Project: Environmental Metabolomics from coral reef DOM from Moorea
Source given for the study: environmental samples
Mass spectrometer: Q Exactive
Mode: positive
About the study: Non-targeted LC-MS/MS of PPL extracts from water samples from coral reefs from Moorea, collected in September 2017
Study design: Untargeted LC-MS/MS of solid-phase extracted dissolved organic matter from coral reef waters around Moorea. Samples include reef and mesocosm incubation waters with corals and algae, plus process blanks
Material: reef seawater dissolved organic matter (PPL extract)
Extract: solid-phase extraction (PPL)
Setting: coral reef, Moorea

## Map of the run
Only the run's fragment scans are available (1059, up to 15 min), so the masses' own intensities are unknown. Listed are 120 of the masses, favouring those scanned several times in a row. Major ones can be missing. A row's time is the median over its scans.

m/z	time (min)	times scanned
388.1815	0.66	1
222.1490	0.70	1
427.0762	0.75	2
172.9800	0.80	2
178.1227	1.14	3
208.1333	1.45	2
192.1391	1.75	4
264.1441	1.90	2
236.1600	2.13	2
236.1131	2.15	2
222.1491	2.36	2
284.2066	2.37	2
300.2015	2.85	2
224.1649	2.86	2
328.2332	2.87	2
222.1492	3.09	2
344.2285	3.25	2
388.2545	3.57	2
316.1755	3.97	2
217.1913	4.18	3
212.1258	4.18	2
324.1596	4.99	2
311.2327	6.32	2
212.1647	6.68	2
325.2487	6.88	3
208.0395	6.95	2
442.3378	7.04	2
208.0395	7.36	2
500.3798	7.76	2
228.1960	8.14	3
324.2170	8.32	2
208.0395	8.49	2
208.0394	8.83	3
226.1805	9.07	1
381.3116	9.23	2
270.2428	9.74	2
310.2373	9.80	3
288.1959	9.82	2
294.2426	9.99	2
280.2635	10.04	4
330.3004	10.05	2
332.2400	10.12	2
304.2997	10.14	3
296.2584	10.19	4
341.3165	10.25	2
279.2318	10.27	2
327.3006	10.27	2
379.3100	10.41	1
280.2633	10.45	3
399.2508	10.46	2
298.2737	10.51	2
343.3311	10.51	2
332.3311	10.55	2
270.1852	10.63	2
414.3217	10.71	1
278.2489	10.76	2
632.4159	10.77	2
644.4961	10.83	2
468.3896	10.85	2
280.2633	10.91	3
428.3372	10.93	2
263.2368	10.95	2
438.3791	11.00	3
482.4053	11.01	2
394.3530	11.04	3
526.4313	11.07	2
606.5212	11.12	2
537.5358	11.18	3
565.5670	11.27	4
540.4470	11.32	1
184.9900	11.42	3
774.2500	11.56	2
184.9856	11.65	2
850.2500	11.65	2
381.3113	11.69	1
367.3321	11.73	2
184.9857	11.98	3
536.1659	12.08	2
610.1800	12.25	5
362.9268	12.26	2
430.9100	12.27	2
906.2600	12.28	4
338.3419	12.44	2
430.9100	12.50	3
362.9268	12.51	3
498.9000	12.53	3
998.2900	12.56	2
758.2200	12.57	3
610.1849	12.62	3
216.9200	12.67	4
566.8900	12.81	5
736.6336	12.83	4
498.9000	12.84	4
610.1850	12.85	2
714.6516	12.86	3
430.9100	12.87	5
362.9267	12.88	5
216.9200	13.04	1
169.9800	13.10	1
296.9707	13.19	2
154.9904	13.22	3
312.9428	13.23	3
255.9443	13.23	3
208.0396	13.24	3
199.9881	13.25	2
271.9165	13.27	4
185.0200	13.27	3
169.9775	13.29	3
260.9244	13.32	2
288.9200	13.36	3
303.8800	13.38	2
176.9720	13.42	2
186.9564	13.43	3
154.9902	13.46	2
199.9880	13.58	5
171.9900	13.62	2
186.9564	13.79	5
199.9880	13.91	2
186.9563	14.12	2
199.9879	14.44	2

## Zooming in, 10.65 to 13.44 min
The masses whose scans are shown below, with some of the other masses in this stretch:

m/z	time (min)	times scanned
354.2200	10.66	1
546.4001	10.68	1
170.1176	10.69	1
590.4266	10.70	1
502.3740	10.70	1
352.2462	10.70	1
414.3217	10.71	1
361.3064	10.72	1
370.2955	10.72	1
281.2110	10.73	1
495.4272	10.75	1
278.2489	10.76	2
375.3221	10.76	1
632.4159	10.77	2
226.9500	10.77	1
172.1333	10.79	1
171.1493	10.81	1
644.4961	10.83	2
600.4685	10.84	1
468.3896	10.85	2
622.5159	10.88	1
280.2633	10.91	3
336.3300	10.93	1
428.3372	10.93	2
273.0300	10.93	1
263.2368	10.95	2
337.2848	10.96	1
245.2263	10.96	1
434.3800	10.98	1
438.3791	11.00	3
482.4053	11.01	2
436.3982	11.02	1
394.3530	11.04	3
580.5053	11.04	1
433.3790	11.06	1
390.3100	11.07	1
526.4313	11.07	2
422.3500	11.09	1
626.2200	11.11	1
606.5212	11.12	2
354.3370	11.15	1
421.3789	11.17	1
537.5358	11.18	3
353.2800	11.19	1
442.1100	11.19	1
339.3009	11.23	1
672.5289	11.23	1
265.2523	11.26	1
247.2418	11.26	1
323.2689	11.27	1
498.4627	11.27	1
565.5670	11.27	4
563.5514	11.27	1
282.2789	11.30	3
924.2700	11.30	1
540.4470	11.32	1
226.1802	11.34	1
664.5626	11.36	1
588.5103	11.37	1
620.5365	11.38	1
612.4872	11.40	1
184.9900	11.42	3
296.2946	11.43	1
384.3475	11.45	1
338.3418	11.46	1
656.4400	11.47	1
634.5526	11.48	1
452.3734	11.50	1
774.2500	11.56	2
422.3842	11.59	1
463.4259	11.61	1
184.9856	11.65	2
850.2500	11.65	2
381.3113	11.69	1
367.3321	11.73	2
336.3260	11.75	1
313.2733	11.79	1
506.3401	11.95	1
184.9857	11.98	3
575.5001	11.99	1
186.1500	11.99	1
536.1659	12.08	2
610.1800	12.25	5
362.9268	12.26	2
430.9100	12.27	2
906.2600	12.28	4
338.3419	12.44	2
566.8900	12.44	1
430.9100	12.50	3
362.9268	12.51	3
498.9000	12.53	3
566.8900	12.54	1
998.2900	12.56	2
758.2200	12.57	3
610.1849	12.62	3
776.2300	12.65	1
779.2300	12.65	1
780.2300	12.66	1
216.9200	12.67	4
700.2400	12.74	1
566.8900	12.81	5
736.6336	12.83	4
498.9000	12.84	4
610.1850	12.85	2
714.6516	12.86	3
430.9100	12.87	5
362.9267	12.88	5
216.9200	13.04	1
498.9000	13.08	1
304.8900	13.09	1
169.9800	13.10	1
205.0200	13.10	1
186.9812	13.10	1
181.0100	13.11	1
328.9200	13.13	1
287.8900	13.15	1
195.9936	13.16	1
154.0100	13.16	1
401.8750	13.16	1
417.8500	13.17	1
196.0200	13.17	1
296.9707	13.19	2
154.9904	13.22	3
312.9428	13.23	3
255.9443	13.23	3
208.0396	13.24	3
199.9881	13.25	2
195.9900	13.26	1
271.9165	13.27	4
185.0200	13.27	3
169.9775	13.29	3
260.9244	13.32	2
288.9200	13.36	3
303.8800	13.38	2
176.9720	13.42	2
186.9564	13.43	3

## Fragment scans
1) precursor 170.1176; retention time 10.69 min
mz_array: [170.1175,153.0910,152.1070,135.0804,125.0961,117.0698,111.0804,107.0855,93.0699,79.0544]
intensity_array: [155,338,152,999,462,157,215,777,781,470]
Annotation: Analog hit: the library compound | NCC1(CC(=O)O)CC2CCCC21 | [M+H]+ | delta -14.0157 | -CH2. Formula C9H15NO2, [M+H]+. The scaffold is a hypothesis.
Peak assignments:
79.0544 = C6H7+ (C3H9NO2 lost)
93.0699 = C7H9+ (C2H7NO2 lost)
107.0855 = C8H11+ (CH5NO2 lost)
111.0804 = C7H11O+ (C2H5NO lost)
117.0698 = C9H9+ (2 H2O + NH3 lost)
125.0961 = C8H13O+ (CH3NO lost)
135.0804 = C9H11O+ (H2O + NH3 lost)
152.1070 = C9H14NO+ (H2O lost)
153.0910 = C9H13O2+ (NH3 lost)
170.1175 = C9H16NO2+ (precursor)

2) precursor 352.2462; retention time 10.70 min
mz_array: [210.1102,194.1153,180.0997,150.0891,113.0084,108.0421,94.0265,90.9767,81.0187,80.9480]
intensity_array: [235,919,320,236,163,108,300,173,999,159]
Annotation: Ion C18H35NNaO4+, likely [M+Na]+ of C18H35NO4; structure open.
Candidates for C18H35NO4 [M+Na]+, with the chance of each:
CCCCCCCCC1OOC(CCCCCCCC(N)=O)O1 (in silico) (0.19)
none of these (0.81)
Peak assignments:
94.0265 = C3H5NNaO+
108.0421 = C4H7NNaO+
150.0891 = C7H13NNaO+
180.0997 = C8H15NNaO2+ (C10H20O2 lost)
194.1153 = C9H17NNaO2+ (C9H18O2 lost)
210.1102 = C9H17NNaO3+ (C9H18O lost)

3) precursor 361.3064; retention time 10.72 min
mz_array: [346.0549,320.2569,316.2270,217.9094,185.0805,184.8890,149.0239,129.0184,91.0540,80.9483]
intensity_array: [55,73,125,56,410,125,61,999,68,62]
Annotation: Low-mass fragments fit 129.0184 C5H5O4+, 91.0540 C7H7+. No formula scored well. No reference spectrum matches.

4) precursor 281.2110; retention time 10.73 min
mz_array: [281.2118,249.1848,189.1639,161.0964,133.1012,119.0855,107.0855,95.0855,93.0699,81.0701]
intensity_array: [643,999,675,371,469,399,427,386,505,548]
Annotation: Ion formula C17H29O3+; adduct and structure open.
Peak assignments:
81.0701 = C6H9+
93.0699 = C7H9+ (C10H20O3 lost)
95.0855 = C7H11+ (C10H18O3 lost)
107.0855 = C8H11+ (C9H18O3 lost)
119.0855 = C9H11+ (C8H18O3 lost)
133.1012 = C10H13+ (C7H16O3 lost)
189.1639 = C14H21+ (C3H8O3 lost)
249.1848 = C16H25O2+ (CH4O lost)
281.2118 = C17H29O3+ (precursor)

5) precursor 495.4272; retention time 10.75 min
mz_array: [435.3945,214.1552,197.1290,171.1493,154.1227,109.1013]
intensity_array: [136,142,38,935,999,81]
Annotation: Best ion formula, uncertain: C28H55N4O3+.
Peak assignments:
109.1013 = C8H13+
154.1227 = C9H16NO+
171.1493 = C9H19N2O+
214.1552 = C10H20N3O2+
435.3945 = C27H51N2O2+ (CH4N2O lost)

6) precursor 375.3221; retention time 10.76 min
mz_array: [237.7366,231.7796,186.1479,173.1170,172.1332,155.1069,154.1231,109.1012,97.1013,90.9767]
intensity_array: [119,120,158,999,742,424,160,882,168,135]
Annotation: Best ion formula, uncertain: C20H43N2O4+. Another ion of the same compound would help confirm this.
Peak assignments:
97.1013 = C7H13+
109.1012 = C8H13+
154.1231 = C9H16NO+
155.1069 = C9H15O2+
172.1332 = C9H18NO2+
173.1170 = C9H17O3+

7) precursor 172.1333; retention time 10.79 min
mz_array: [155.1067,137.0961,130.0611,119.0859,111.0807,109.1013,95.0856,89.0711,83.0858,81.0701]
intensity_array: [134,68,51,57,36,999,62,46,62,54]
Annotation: Ion formula C9H18NO2+; adduct and structure open.
Peak assignments:
81.0701 = C6H9+ (C3H9NO2 lost)
83.0858 = C6H11+ (C3H7NO2 lost)
95.0856 = C7H11+ (C2H7NO2 lost)
109.1013 = C8H13+ (CH5NO2 lost)
119.0859 = C9H11+ (2 H2O + NH3 lost)
137.0961 = C9H13O+ (H2O + NH3 lost)
155.1067 = C9H15O2+ (NH3 lost)

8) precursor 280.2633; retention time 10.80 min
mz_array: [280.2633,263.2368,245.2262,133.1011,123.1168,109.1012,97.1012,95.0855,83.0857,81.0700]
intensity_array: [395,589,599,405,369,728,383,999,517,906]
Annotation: Ion formula C18H34NO+; adduct and structure open. Class: Fatty Acyls.
Peak assignments:
81.0700 = C6H9+ (C12H25NO lost)
83.0857 = C6H11+ (C12H23NO lost)
95.0855 = C7H11+ (C11H23NO lost)
97.1012 = C7H13+ (C11H21NO lost)
109.1012 = C8H13+ (C10H21NO lost)
123.1168 = C9H15+ (C9H19NO lost)
133.1011 = C10H13+
245.2262 = C18H29+ (H2O + NH3 lost)
263.2368 = C18H31O+ (NH3 lost)
280.2633 = C18H34NO+ (precursor)

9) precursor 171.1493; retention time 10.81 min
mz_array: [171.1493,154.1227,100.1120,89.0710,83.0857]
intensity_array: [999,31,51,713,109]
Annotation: Ion formula C9H19N2O+; adduct and structure open.
Peak assignments:
83.0857 = C6H11+ (C3H8N2O lost)
89.0710 = C3H9N2O+ (C6H10 lost)
100.1120 = C6H14N+ (C3H5NO lost)
154.1227 = C9H16NO+ (NH3 lost)
171.1493 = C9H19N2O+ (precursor)

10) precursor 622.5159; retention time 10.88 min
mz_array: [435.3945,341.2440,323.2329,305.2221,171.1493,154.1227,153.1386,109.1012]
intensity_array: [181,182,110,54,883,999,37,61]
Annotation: Ion C36H68N3O5+, likely [M+H]+ of C36H67N3O5; structure open. Another ion of the same compound would help confirm this.
Peak assignments:
109.1012 = C8H13+
154.1227 = C9H16NO+
171.1493 = C9H19N2O+
305.2221 = C18H29N2O2+
323.2329 = C18H31N2O3+
341.2440 = C18H33N2O4+
435.3945 = C27H51N2O2+ (C9H17NO3 lost)

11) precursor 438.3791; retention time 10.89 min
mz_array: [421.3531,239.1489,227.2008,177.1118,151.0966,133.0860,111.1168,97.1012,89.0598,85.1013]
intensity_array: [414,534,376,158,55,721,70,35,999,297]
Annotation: Ion C23H52NO6+, likely [M+NH4]+ of C23H48O6; structure open. Class: Organooxygen compounds.
Peak assignments:
85.1013 = C6H13+
111.1168 = C8H15+
151.0966 = C6H15O4+
227.2008 = C14H27O2+
239.1489 = C10H23O6+ (C13H29N lost)
421.3531 = C23H49O6+ (NH3 lost)

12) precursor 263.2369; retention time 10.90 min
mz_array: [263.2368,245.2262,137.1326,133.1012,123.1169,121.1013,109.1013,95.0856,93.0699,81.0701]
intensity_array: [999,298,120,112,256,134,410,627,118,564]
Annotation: Ion formula C18H31O+; adduct and structure open. Class: Fatty Acyls.
Peak assignments:
81.0701 = C6H9+ (C12H22O lost)
93.0699 = C7H9+ (C11H22O lost)
95.0856 = C7H11+ (C11H20O lost)
109.1013 = C8H13+ (C10H18O lost)
121.1013 = C9H13+ (C9H18O lost)
123.1169 = C9H15+ (C9H16O lost)
133.1012 = C10H13+ (C8H18O lost)
137.1326 = C10H17+ (C8H14O lost)
245.2262 = C18H29+ (H2O lost)
263.2368 = C18H31O+ (precursor)

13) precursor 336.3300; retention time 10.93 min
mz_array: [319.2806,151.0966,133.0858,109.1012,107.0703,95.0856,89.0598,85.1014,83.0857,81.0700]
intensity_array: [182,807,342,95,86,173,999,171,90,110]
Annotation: Low-mass fragments fit 133.0858 C6H13O3+, 109.1012 C8H13+, 107.0703 C4H11O3+, 95.0856 C7H11+, 89.0598 C4H9O2+, 85.1014 C6H13+, 83.0857 C6H11+, 81.0700 C6H9+. Often a marker: 133.0858 (polyethylene glycol unit), 89.0598 (polyethylene glycol unit); isomers are possible. No formula scored well. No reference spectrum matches.

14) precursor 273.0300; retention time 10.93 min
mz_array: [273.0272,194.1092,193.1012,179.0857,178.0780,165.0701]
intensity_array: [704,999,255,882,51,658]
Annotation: Best ion formula, uncertain: C15H14Br+.
Peak assignments:
165.0701 = C13H9+ (C2H5Br lost)
179.0857 = C14H11+ (CH3Br lost)
193.1012 = C15H13+ (HBr lost)
194.1092 = C15H14+•
273.0272 = C15H14Br+ (precursor)

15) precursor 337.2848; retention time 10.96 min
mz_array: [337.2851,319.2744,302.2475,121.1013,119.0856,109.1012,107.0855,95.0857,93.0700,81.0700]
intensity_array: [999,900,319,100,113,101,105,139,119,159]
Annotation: Ion formula C20H37N2O2+; adduct and structure open.
Peak assignments:
81.0700 = C6H9+
93.0700 = C7H9+
95.0857 = C7H11+
107.0855 = C8H11+
109.1012 = C8H13+
119.0856 = C9H11+
121.1013 = C9H13+
302.2475 = C20H32NO+ (H2O + NH3 lost)
319.2744 = C20H35N2O+ (H2O lost)
337.2851 = C20H37N2O2+ (precursor)

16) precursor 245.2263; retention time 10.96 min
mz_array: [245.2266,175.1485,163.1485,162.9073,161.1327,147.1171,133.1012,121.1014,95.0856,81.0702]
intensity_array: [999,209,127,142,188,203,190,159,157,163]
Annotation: Ion formula C18H29+; adduct and structure open.
Peak assignments:
81.0702 = C6H9+ (C12H20 lost)
95.0856 = C7H11+ (C11H18 lost)
121.1014 = C9H13+ (C9H16 lost)
133.1012 = C10H13+ (C8H16 lost)
147.1171 = C11H15+ (C7H14 lost)
161.1327 = C12H17+ (C6H12 lost)
163.1485 = C12H19+ (C6H10 lost)
175.1485 = C13H19+ (C5H10 lost)
245.2266 = C18H29+ (precursor)

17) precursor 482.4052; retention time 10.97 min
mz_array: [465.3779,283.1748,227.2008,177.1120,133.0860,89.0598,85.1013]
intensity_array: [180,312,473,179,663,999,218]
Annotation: Ion C25H56NO7+, likely [M+NH4]+ of C25H52O7; structure open. Class: Organooxygen compounds.
Peak assignments:
85.1013 = C6H13+
227.2008 = C14H27O2+
283.1748 = C12H27O7+ (C13H29N lost)
465.3779 = C25H53O7+ (NH3 lost)

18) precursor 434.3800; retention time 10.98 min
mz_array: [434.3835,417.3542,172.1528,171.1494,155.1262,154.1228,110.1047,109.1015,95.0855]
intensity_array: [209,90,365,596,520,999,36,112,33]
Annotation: Low-mass fragments fit 171.1494 C9H19N2O+, 154.1228 C9H16NO+, 109.1015 C8H13+. No formula scored well. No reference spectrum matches.

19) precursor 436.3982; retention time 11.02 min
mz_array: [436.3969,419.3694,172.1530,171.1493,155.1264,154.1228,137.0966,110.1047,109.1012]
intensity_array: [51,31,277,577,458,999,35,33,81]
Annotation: Low-mass fragments fit 171.1493 C9H19N2O+, 154.1228 C9H16NO+, 109.1012 C8H13+. No formula scored well. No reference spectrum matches.

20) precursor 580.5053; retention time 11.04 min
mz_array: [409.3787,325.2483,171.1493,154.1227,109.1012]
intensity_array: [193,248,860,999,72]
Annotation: Low-mass fragments fit 171.1493 C9H19N2O+, 154.1227 C9H16NO+, 109.1012 C8H13+. Formula candidates: C34H66N3O4+ 0.47. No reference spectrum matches.

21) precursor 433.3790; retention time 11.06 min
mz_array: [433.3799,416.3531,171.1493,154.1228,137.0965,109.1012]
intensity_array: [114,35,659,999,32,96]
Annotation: Ion formula C27H49N2O2+; adduct and structure open.
Peak assignments:
109.1012 = C8H13+
154.1228 = C9H16NO+
171.1493 = C9H19N2O+
433.3799 = C27H49N2O2+ (precursor)

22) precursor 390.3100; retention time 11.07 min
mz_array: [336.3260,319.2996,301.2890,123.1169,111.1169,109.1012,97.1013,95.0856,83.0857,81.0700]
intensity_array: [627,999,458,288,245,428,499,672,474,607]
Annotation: Low-mass fragments fit 123.1169 C9H15+, 111.1169 C8H15+, 109.1012 C8H13+, 97.1013 C7H13+, 95.0856 C7H11+, 83.0857 C6H11+, 81.0700 C6H9+. No formula scored well. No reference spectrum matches.

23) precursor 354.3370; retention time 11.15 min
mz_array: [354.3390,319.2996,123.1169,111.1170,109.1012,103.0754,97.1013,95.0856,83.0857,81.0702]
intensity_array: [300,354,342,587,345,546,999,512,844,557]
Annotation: Ion formula C22H44NO2+; adduct and structure open.
Peak assignments:
81.0702 = C6H9+
83.0857 = C6H11+
95.0856 = C7H11+
97.1013 = C7H13+
103.0754 = C5H11O2+
109.1012 = C8H13+
111.1170 = C8H15+
123.1169 = C9H15+
319.2996 = C22H39O+ (H2O + NH3 lost)
354.3390 = C22H44NO2+ (precursor)

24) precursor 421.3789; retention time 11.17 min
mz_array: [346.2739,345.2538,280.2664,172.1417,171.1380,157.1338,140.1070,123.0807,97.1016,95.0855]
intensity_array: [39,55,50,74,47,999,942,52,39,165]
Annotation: Best ion formula, uncertain: C26H49N2O2+.
Peak assignments:
95.0855 = C7H11+
123.0807 = C8H11O+
140.1070 = C8H14NO+
157.1338 = C8H17N2O+
171.1380 = C10H19O2+

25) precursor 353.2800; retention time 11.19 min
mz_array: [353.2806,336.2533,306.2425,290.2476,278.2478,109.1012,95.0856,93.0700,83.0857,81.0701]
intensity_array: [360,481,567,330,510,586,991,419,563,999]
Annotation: Ion formula C20H37N2O3+; adduct and structure open.
Peak assignments:
81.0701 = C6H9+
83.0857 = C6H11+
93.0700 = C7H9+
95.0856 = C7H11+
109.1012 = C8H13+
278.2478 = C18H32NO+ (C2H5NO2 lost)
290.2476 = C19H32NO+ (CH5NO2 lost)
306.2425 = C19H32NO2+ (CH5NO lost)
336.2533 = C20H34NO3+ (NH3 lost)
353.2806 = C20H37N2O3+ (precursor)

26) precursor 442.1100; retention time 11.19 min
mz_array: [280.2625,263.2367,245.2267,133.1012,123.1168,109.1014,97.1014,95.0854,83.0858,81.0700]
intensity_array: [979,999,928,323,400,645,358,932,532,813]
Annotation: Low-mass fragments fit 133.1012 C10H13+, 123.1168 C9H15+, 109.1014 C8H13+, 97.1014 C7H13+, 95.0854 C7H11+, 83.0858 C6H11+, 81.0700 C6H9+. No formula scored well. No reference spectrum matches.

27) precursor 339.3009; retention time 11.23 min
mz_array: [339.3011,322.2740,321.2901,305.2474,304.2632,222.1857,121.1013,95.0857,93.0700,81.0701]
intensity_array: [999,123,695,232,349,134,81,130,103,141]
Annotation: Ion formula C20H39N2O2+; adduct and structure open.
Peak assignments:
81.0701 = C6H9+
93.0700 = C7H9+
95.0857 = C7H11+
121.1013 = C9H13+
222.1857 = C14H24NO+ (C6H15NO lost)
304.2632 = C20H34NO+ (H2O + NH3 lost)
321.2901 = C20H37N2O+ (H2O lost)
322.2740 = C20H36NO2+ (NH3 lost)
339.3011 = C20H39N2O2+ (precursor)

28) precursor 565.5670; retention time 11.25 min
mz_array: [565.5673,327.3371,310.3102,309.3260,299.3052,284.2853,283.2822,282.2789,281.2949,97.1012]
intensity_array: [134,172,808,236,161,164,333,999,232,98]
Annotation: Likely N-[2-(hexadecanoylamino)ethyl]octadecanamide, CCCCCCCCCCCCCCCCCC(=O)NCCNC(=O)CCCCCCCCCCCCCCC or a close isomer (C36H72N2O2, [M+H]+).
Peak assignments:
97.1012 = C7H13+
281.2949 = C18H37N2+
282.2789 = C18H36NO+
299.3052 = C18H39N2O+
309.3260 = C20H41N2+
310.3102 = C20H40NO+
327.3371 = C20H43N2O+
565.5673 = C36H73N2O2+ (precursor)

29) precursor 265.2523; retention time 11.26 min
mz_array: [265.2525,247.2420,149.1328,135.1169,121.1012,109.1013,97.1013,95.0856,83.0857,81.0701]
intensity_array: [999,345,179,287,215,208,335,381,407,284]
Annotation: Ion formula C18H33O+; adduct and structure open. Class: Fatty Acyls.
Peak assignments:
81.0701 = C6H9+ (C12H24O lost)
83.0857 = C6H11+ (C12H22O lost)
95.0856 = C7H11+ (C11H22O lost)
97.1013 = C7H13+ (C11H20O lost)
109.1013 = C8H13+ (C10H20O lost)
121.1012 = C9H13+ (C9H20O lost)
135.1169 = C10H15+ (C8H18O lost)
149.1328 = C11H17+ (C7H16O lost)
247.2420 = C18H31+ (H2O lost)
265.2525 = C18H33O+ (precursor)

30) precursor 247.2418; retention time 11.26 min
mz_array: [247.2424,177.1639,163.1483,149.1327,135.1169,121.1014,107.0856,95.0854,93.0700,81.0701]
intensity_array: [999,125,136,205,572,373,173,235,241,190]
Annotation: Ion formula C18H31+; adduct and structure open. May be an in-source fragment.
Peak assignments:
81.0701 = C6H9+ (C12H22 lost)
93.0700 = C7H9+ (C11H22 lost)
95.0854 = C7H11+ (C11H20 lost)
107.0856 = C8H11+ (C10H20 lost)
121.1014 = C9H13+ (C9H18 lost)
135.1169 = C10H15+ (C8H16 lost)
149.1327 = C11H17+ (C7H14 lost)
163.1483 = C12H19+ (C6H12 lost)
177.1639 = C13H21+ (C5H10 lost)
247.2424 = C18H31+ (precursor)

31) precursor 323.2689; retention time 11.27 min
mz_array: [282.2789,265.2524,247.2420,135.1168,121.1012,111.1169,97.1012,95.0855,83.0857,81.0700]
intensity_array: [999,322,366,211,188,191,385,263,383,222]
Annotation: Low-mass fragments fit 135.1168 C10H15+, 121.1012 C9H13+, 111.1169 C8H15+, 97.1012 C7H13+, 95.0855 C7H11+, 83.0857 C6H11+, 81.0700 C6H9+. No formula scored well. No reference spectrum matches.

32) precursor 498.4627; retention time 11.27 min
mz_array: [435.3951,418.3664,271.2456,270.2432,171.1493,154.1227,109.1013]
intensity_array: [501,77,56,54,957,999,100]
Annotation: Low-mass fragments fit 171.1493 C9H19N2O+, 154.1227 C9H16NO+, 109.1013 C8H13+. Formula candidates: C29H60N3O3+ 0.41. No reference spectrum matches.

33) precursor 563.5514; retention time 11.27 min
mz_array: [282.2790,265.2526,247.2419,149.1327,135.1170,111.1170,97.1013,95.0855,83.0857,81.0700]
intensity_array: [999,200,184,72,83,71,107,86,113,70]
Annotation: Ion formula C36H71N2O2+; adduct and structure open. Class: Fatty Acyls.
Peak assignments:
81.0700 = C6H9+
83.0857 = C6H11+
95.0855 = C7H11+
97.1013 = C7H13+
111.1170 = C8H15+
135.1170 = C10H15+
149.1327 = C11H17+
247.2419 = C18H31+
265.2526 = C18H33O+
282.2790 = C18H36NO+

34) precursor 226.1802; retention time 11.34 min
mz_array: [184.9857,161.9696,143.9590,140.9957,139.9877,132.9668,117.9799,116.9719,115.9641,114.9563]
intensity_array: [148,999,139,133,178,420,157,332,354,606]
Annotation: Best ion formula, uncertain: C13H24NO2+. This scan alone may not settle the call. Some main peaks are unassigned, so the spectrum may be mixed.

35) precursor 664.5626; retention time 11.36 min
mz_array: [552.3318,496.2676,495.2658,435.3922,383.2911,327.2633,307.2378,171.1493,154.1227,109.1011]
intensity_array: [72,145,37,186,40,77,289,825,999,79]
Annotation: Low-mass fragments fit 171.1493 C9H19N2O+, 154.1227 C9H16NO+, 109.1011 C8H13+. Formula candidates: C39H74N3O5+ 0.15. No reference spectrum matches.

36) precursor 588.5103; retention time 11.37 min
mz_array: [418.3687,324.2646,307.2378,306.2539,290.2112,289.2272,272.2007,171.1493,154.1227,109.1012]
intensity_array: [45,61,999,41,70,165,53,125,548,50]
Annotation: Formula candidates: C36H66N3O3+ 0.86. If right, neutral C36H65N3O3, [M+H]+. Assuming C36H66N3O3+: assigned product ions: 418.3687 C27H48NO2+, 324.2646 C18H34N3O2+, 307.2378 C18H31N2O2+, 306.2539 C18H32N3O+, 290.2112 C18H28NO2+, 289.2272 C18H29N2O+, 272.2007 C18H26NO+, 171.1493 C9H19N2O+, 154.1227 C9H16NO+, 109.1012 C8H13+. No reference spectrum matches.

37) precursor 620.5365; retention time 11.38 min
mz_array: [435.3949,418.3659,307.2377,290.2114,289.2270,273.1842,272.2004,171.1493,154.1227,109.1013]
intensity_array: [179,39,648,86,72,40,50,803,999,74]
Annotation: Low-mass fragments fit 171.1493 C9H19N2O+, 154.1227 C9H16NO+, 109.1013 C8H13+. Formula candidates: C37H70N3O4+ 0.33. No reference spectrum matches.

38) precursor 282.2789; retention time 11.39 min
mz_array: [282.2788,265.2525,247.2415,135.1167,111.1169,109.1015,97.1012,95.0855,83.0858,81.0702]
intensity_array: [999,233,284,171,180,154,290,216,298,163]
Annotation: C18H35NO, seen as [M+H]+: FA 18:1 amide. Compound class: fatty acid amide.
Peak assignments:
81.0702 = C6H9+
83.0858 = C6H11+ (C12H25NO lost)
95.0855 = C7H11+ (C11H25NO lost)
97.1012 = C7H13+ (C11H23NO lost)
109.1015 = C8H13+ (C10H23NO lost)
111.1169 = C8H15+ (C10H21NO lost)
135.1167 = C10H15+
247.2415 = C18H31+ (H2O + NH3 lost)
265.2525 = C18H33O+ (NH3 lost)
282.2788 = C18H36NO+ (precursor)

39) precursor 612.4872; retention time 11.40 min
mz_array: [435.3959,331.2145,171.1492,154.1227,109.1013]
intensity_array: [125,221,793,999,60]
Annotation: Low-mass fragments fit 171.1492 C9H19N2O+, 154.1227 C9H16NO+, 109.1013 C8H13+. No formula scored well. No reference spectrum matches.

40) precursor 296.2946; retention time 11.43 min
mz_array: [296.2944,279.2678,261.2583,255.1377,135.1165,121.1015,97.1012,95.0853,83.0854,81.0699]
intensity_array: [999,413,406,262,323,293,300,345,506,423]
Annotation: Tentatively the lipid FA 19:1 amide (C19H37NO, [M+H]+).
Peak assignments:
81.0699 = C6H9+
83.0854 = C6H11+
95.0853 = C7H11+
97.1012 = C7H13+ (C12H25NO lost)
121.1015 = C9H13+
135.1165 = C10H15+
261.2583 = C19H33+ (H2O + NH3 lost)
279.2678 = C19H35O+ (NH3 lost)
296.2944 = C19H38NO+ (precursor)

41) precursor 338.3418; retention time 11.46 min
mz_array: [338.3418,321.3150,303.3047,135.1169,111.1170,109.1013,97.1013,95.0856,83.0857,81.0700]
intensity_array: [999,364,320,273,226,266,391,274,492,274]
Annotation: Ion formula C22H44NO+; adduct and structure open. Class: Fatty Acyls.
Peak assignments:
81.0700 = C6H9+
83.0857 = C6H11+
95.0856 = C7H11+
97.1013 = C7H13+
109.1013 = C8H13+
111.1170 = C8H15+
135.1169 = C10H15+
303.3047 = C22H39+ (H2O + NH3 lost)
321.3150 = C22H41O+ (NH3 lost)
338.3418 = C22H44NO+ (precursor)

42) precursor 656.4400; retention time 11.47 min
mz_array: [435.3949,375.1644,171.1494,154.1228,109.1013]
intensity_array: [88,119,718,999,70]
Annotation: Low-mass fragments fit 171.1494 C9H19N2O+, 154.1228 C9H16NO+, 109.1013 C8H13+. No formula scored well. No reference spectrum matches.

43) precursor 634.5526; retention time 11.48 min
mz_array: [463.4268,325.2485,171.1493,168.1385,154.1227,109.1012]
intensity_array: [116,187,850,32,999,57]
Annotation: Low-mass fragments fit 171.1493 C9H19N2O+, 154.1227 C9H16NO+, 109.1012 C8H13+. Formula candidates: C38H72N3O4+ 0.34. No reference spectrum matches.

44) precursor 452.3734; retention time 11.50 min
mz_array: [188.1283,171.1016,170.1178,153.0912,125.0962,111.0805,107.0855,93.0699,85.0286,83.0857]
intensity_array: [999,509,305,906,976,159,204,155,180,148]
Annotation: Best ion formula, uncertain: C27H50NO4+.
Peak assignments:
83.0857 = C6H11+
85.0286 = C4H5O2+
93.0699 = C7H9+
107.0855 = C8H11+
111.0805 = C7H11O+
125.0962 = C8H13O+
153.0912 = C9H13O2+
170.1178 = C9H16NO2+
171.1016 = C9H15O3+
188.1283 = C9H18NO3+

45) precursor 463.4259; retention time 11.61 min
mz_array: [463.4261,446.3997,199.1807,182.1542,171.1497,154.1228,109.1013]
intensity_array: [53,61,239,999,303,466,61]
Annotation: Ion formula C29H55N2O2+; adduct and structure open.
Peak assignments:
109.1013 = C8H13+
154.1228 = C9H16NO+
171.1497 = C9H19N2O+
182.1542 = C11H20NO+
199.1807 = C11H23N2O+
446.3997 = C29H52NO2+ (NH3 lost)
463.4261 = C29H55N2O2+ (precursor)

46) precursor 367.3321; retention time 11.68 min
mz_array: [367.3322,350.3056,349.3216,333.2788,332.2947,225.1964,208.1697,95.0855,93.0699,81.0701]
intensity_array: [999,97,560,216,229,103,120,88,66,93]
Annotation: Ion formula C22H43N2O2+; adduct and structure open.
Peak assignments:
81.0701 = C6H9+
93.0699 = C7H9+
95.0855 = C7H11+
208.1697 = C13H22NO+ (C9H21NO lost)
225.1964 = C13H25N2O+ (C9H18O lost)
332.2947 = C22H38NO+ (H2O + NH3 lost)
349.3216 = C22H41N2O+ (H2O lost)
350.3056 = C22H40NO2+ (NH3 lost)
367.3322 = C22H43N2O2+ (precursor)

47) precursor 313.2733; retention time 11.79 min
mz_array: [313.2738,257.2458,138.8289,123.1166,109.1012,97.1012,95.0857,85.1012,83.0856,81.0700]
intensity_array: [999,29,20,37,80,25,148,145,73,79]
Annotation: Probably MG 16:0, C19H38O4, as [M+H-H2O]+.
Peak assignments:
81.0700 = C6H9+
83.0856 = C6H11+
85.1012 = C6H13+
95.0857 = C7H11+
97.1012 = C7H13+
109.1012 = C8H13+
123.1166 = C9H15+ (C10H22O3 lost)
313.2738 = C19H37O3+ (precursor)

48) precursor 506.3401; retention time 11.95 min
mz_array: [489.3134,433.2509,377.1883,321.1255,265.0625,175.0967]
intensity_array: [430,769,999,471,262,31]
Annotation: [M+NH4]+ of C29H45O4P; best candidate, uncertain: bis(2,4-ditert-butylphenyl) methyl phosphate, COP(=O)(Oc1ccc(C(C)(C)C)cc1C(C)(C)C)Oc1ccc(C(C)(C)C)cc1C(C)(C)C.
Candidates for C29H45O4P [M+NH4]+, with the chance of each:
bis(2,4-ditert-butylphenyl) methyl phosphate, COP(=O)(Oc1ccc(C(C)(C)C)cc1C(C)(C)C)Oc1ccc(C(C)(C)C)cc1C(C)(C)C (0.64)
none of these (0.36)
Peak assignments:
265.0625 = C13H14O4P+
321.1255 = C17H22O4P+ (C12H27N lost)
377.1883 = C21H30O4P+ (C8H19N lost)
433.2509 = C25H38O4P+ (C4H11N lost)
489.3134 = C29H46O4P+ (NH3 lost)

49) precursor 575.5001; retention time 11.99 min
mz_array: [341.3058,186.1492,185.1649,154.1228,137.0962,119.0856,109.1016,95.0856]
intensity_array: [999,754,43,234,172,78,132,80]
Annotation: Formula candidates: C32H67N2O6+ 0.57. Assuming C32H67N2O6+: fragment formulas: 341.3058 C21H41O3+, 186.1492 C10H20NO2+, 185.1649 C10H21N2O+, 154.1228 C9H16NO+, 137.0962 C9H13O+, 119.0856 C9H11+, 109.1016 C8H13+, 95.0856 C7H11+. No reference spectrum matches.

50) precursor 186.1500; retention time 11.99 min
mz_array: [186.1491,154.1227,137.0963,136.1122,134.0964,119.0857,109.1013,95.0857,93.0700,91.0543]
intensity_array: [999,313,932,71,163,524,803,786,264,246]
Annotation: Ion formula C10H20NO2+; adduct and structure open.
Peak assignments:
91.0543 = C7H7+
93.0700 = C7H9+
95.0857 = C7H11+ (C3H9NO2 lost)
109.1013 = C8H13+ (C2H7NO2 lost)
119.0857 = C9H11+
134.0964 = C9H12N+
136.1122 = C9H14N+
137.0963 = C9H13O+
154.1227 = C9H16NO+ (CH4O lost)
186.1491 = C10H20NO2+ (precursor)

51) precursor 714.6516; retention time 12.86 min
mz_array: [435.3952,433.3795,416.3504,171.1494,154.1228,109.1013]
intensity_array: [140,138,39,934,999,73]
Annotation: Low-mass fragments fit 171.1494 C9H19N2O+, 154.1228 C9H16NO+, 109.1013 C8H13+. Formula candidates: C45H84N3O3+ 0.22. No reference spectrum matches.

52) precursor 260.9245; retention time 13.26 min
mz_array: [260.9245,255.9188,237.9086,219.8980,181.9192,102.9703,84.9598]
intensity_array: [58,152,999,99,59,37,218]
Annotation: Reads as inorganic or metal-containing ion.

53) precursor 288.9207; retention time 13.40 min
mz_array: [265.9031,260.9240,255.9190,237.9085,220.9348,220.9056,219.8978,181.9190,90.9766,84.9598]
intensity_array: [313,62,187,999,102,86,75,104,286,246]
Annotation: Reads as inorganic or metal-containing ion.

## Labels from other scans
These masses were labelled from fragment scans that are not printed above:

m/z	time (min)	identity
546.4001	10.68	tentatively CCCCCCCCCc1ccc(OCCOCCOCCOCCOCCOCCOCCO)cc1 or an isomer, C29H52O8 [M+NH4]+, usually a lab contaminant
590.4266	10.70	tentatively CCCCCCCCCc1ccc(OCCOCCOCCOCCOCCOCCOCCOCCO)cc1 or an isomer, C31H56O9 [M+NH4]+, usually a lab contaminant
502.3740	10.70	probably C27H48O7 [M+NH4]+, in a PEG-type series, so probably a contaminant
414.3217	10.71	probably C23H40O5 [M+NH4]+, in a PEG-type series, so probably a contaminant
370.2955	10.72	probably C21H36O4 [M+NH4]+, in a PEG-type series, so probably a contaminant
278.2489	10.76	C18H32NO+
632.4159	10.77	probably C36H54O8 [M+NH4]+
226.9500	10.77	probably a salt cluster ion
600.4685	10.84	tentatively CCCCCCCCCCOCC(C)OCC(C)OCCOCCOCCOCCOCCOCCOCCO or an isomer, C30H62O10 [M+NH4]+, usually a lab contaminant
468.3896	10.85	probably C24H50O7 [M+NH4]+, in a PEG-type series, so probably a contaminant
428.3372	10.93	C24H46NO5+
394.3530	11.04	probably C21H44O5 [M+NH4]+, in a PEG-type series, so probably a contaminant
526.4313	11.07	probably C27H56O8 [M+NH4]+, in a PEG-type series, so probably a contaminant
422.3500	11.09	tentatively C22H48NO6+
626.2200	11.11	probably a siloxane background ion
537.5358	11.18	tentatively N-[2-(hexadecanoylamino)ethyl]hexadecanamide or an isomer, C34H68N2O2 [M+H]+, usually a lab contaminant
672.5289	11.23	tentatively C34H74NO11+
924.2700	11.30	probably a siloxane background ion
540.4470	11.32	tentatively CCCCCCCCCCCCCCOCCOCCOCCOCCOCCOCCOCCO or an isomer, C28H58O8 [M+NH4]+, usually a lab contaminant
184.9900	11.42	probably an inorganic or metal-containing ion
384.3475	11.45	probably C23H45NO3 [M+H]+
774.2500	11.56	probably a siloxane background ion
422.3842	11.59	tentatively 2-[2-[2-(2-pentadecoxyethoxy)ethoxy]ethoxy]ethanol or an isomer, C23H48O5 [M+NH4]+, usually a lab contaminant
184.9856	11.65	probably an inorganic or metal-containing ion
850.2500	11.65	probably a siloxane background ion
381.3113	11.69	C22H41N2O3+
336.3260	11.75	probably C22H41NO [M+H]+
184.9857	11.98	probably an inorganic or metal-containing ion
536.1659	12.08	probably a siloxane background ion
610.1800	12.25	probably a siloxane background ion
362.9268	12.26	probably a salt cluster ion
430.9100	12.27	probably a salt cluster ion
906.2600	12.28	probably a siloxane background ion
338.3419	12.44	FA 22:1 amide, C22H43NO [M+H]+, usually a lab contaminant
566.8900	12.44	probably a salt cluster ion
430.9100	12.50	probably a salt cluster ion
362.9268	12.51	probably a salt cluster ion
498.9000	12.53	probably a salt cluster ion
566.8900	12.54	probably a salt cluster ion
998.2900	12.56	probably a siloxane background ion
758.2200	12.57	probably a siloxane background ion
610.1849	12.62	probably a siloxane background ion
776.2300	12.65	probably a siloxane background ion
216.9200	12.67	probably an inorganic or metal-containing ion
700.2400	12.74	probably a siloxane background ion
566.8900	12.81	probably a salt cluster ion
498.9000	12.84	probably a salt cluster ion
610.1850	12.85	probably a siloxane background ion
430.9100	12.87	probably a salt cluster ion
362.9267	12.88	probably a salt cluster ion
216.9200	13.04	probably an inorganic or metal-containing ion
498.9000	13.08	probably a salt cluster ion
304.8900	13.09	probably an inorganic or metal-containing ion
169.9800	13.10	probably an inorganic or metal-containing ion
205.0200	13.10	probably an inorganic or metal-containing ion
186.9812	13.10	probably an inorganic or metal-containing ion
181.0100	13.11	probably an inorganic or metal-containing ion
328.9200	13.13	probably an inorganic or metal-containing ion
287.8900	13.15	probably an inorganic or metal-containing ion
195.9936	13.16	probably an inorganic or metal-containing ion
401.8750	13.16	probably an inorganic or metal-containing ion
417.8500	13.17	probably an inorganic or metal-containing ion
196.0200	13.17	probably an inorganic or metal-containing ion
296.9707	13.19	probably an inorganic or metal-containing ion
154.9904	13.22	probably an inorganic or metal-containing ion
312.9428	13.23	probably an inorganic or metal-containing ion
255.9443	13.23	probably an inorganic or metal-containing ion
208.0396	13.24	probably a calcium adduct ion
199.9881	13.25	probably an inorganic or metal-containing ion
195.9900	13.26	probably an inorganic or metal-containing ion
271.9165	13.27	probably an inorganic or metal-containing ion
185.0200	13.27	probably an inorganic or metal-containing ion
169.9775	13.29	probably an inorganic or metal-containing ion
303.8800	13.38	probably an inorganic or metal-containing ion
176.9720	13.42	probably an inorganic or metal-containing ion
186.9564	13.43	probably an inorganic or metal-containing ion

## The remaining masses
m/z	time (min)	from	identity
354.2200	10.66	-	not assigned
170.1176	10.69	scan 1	probably C9H15NO2 [M+H]+
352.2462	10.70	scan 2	probably C18H35NO4 [M+Na]+
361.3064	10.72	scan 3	not assigned
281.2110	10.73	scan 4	C17H29O3+
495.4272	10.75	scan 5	tentatively C28H55N4O3+
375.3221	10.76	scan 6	tentatively C20H43N2O4+
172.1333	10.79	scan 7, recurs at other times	C9H18NO2+ (perhaps background, or a peak's tail)
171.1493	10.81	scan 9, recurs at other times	C9H19N2O+ (perhaps background, or a peak's tail)
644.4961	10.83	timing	probably [M+Na]+ of the molecule that gives 622.5159 (C36H67N3O5)
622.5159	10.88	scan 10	probably C36H67N3O5 [M+H]+
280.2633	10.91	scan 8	C18H34NO+
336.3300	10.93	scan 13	not assigned
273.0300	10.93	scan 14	tentatively C15H14Br+
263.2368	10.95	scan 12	C18H31O+
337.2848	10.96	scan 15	C20H37N2O2+
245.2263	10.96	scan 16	C18H29+
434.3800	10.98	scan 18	not assigned
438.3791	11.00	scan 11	probably C23H48O6 [M+NH4]+, in a PEG-type series, so probably a contaminant
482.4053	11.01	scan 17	probably C25H52O7 [M+NH4]+, in a PEG-type series, so probably a contaminant
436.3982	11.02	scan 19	not assigned
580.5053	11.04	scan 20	not assigned
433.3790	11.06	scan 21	C27H49N2O2+
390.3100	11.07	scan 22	not assigned
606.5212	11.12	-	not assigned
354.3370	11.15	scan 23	C22H44NO2+
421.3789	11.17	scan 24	tentatively C26H49N2O2+
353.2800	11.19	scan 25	C20H37N2O3+
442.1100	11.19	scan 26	not assigned
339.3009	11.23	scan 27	C20H39N2O2+
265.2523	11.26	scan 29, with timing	probably [M+H-NH3]+ of the molecule that gives 282.2789 (putatively FA 18:1 amide), usually a lab contaminant
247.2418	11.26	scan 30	C18H31+
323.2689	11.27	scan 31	not assigned
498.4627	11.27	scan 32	not assigned
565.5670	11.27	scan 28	likely N-[2-(hexadecanoylamino)ethyl]octadecanamide or an isomer, C36H72N2O2 [M+H]+, usually a lab contaminant
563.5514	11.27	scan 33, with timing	probably [2M+H]+ of the molecule that gives 282.2789 (putatively FA 18:1 amide), usually a lab contaminant
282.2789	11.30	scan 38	putatively FA 18:1 amide, C18H35NO [M+H]+, usually a lab contaminant
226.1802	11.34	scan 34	tentatively C13H24NO2+ (the spectrum may be mixed)
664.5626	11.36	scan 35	not assigned
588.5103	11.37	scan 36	not assigned
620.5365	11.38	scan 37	not assigned
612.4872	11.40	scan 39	not assigned
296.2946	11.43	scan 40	tentatively FA 19:1 amide, C19H37NO [M+H]+, usually a lab contaminant
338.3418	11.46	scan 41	C22H44NO+
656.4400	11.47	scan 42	not assigned
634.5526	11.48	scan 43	not assigned
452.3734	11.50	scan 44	tentatively C27H50NO4+
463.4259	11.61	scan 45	C29H55N2O2+
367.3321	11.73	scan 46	C22H43N2O2+
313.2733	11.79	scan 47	likely MG 16:0, C19H38O4 [M+H-H2O]+
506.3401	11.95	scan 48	tentatively bis(2,4-ditert-butylphenyl) methyl phosphate, C29H45O4P [M+NH4]+, usually a lab contaminant
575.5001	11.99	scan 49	not assigned
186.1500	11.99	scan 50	C10H20NO2+
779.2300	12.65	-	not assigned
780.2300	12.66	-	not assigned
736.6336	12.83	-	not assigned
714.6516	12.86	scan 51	not assigned
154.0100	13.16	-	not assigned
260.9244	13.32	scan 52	probably an inorganic or metal-containing ion
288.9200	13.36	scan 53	probably an inorganic or metal-containing ion

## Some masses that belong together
- At 10.88 min, 2 masses probably come from one molecule, C36H67N3O5: 622.5159 [M+H]+ and 644.4961 [M+Na]+.
- At 11.30 min, 3 masses probably come from one molecule, putatively FA 18:1 amide (C18H35NO), usually a lab contaminant: 282.2789 [M+H]+, 563.5514 [2M+H]+ and 265.2523 [M+H-NH3]+.